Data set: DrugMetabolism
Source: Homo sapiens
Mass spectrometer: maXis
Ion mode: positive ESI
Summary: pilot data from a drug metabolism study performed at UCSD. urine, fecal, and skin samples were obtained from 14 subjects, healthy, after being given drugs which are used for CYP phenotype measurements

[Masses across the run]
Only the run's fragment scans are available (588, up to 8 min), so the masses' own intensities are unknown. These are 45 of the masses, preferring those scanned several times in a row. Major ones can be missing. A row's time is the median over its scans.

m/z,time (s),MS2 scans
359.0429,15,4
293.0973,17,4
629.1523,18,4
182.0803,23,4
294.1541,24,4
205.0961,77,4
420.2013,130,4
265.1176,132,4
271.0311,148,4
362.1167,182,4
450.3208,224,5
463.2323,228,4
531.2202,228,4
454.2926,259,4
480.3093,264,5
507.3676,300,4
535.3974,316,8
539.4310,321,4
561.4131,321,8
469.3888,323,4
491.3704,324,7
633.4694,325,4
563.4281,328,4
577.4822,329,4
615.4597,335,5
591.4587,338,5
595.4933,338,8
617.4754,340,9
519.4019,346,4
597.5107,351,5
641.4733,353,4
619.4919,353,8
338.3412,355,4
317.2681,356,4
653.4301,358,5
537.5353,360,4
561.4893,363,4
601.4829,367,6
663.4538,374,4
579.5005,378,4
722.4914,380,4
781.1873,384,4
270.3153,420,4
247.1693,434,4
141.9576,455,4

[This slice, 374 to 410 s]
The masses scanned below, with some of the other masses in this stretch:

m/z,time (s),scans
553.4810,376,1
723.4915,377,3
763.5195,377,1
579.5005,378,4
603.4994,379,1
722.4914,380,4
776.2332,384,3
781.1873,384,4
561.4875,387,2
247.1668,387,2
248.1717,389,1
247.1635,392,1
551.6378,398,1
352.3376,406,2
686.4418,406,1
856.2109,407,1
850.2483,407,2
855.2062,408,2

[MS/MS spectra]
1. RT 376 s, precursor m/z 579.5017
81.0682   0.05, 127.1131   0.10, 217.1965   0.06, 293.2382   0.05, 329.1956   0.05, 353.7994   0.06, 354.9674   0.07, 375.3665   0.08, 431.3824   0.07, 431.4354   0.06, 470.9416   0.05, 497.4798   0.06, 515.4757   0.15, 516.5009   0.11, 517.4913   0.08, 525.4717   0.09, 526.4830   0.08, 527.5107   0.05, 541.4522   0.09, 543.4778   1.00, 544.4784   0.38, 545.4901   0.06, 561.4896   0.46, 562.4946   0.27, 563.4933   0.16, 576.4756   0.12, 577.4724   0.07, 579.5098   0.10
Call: Tentative composition C36H67O5+. This scan alone may not settle the call. Estimated probability 0.79.
Peak assignments: m/z 561.4896 C36H65O4+ (H2O lost) | m/z 543.4778 C36H63O3+ (2 H2O lost) | m/z 517.4913 C35H65O2+ (CH2O3 lost) | m/z 515.4757 C35H63O2+ (CH2O2 + H2O lost) | m/z 431.3824 C29H51O2+ (C7H16O3 lost) | m/z 81.0682 C6H9+

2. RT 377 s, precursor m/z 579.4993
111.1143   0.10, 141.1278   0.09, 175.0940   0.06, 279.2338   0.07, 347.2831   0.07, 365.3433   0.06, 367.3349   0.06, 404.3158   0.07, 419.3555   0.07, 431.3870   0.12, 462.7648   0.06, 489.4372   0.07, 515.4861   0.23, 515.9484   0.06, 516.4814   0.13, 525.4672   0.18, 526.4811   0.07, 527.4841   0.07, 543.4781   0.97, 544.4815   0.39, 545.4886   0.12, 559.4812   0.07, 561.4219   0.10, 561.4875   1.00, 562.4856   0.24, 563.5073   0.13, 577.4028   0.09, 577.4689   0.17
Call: Tentative composition C36H67O5+. Estimated probability 0.87.
Peak assignments: m/z 561.4875 C36H65O4+ (H2O lost) | m/z 543.4781 C36H63O3+ (2 H2O lost) | m/z 525.4672 C36H61O2+ (3 H2O lost) | m/z 431.3870 C29H51O2+ (C7H16O3 lost) | m/z 365.3433 C24H45O2+ | m/z 175.0940 C8H15O4+ | m/z 141.1278 C9H17O+

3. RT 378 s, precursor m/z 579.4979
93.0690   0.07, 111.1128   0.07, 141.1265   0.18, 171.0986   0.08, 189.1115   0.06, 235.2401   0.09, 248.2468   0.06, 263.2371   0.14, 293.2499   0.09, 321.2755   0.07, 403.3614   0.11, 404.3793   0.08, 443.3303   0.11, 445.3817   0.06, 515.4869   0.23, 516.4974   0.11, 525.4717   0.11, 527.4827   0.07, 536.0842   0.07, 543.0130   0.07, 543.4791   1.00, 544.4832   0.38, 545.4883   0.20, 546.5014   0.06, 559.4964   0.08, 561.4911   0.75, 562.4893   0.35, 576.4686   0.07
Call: Tentative composition C36H67O5+. Estimated probability 0.80.
Peak assignments: m/z 561.4911 C36H65O4+ (H2O lost) | m/z 543.4791 C36H63O3+ (2 H2O lost) | m/z 321.2755 C21H37O2+ | m/z 263.2371 C18H31O+ | m/z 235.2401 C17H31+ | m/z 189.1115 C9H17O4+ | m/z 141.1265 C9H17O+ | m/z 93.0690 C7H9+

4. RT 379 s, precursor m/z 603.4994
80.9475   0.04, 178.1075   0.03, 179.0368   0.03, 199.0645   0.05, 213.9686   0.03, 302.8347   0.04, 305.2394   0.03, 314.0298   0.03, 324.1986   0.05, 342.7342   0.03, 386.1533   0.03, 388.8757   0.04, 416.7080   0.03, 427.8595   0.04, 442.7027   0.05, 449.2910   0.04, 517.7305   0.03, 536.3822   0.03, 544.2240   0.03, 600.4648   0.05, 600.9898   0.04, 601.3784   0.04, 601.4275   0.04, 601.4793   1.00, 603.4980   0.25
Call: Tentative composition C38H67O5+. This scan alone may not settle the call.

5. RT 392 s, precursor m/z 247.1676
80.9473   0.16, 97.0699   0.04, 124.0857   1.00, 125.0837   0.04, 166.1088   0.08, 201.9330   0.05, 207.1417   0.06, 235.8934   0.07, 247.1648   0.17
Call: Tentative composition C12H19N6+. This scan alone may not settle the call. Estimated probability 0.90.
Peak assignments: m/z 247.1648 precursor | m/z 166.1088 C7H12N5+ (C5H7N lost) | m/z 124.0857 C6H10N3+ (C6H9N3 lost)

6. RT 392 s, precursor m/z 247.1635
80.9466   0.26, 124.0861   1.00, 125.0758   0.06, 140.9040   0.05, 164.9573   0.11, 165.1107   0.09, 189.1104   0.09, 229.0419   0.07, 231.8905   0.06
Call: Tentative composition C12H19N6+. This scan alone may not settle the call. Estimated probability 0.85.
Peak assignments: m/z 124.0861 C6H10N3+ (C6H9N3 lost)

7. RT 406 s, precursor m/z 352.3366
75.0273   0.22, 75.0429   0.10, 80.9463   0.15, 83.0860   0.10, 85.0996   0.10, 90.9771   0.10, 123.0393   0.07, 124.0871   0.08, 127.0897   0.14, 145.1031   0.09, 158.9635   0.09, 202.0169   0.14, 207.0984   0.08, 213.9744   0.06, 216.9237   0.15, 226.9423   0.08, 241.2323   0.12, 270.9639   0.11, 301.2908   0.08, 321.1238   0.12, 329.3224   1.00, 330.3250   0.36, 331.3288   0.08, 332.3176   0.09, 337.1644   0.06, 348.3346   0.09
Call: Fragments with one fitting formula: 85.0996 C6H13+, 83.0860 C6H11+, 75.0429 C3H7O2+.

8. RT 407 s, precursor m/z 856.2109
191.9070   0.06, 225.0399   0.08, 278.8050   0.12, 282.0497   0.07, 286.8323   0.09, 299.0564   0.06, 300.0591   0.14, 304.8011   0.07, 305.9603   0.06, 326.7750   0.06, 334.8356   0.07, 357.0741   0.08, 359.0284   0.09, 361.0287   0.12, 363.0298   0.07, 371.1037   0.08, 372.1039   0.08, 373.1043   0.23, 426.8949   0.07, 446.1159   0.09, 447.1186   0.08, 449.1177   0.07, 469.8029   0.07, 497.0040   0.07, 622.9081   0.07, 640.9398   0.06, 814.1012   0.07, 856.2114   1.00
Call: Tentative composition C42H40NaO18+. The selected precursor is its M+1 isotope peak. Estimated probability 0.63.

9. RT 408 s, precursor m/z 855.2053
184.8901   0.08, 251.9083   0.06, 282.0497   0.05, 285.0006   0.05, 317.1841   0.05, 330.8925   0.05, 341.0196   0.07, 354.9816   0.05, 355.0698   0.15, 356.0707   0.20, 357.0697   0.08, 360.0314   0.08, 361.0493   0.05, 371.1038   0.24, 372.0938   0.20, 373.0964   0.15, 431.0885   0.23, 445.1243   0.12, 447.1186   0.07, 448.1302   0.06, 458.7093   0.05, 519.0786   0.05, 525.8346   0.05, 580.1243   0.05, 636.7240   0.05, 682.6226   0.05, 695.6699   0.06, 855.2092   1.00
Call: Likely siloxane background ion. This scan alone may not settle the call. Estimated probability 0.93.

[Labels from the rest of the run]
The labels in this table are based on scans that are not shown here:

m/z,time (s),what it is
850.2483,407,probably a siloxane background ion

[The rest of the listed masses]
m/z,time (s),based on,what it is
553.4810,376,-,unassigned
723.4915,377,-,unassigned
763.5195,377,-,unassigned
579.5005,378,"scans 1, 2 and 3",tentatively C36H67O5+
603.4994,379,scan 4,tentatively C38H67O5+
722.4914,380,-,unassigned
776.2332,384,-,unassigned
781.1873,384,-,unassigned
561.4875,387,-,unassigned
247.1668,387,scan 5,tentatively C12H19N6+
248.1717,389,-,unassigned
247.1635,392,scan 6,tentatively C12H19N6+
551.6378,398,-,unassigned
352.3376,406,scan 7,unassigned
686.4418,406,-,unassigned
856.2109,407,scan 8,perhaps an isotope peak of C42H40NaO18+
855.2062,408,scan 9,probably a siloxane background ion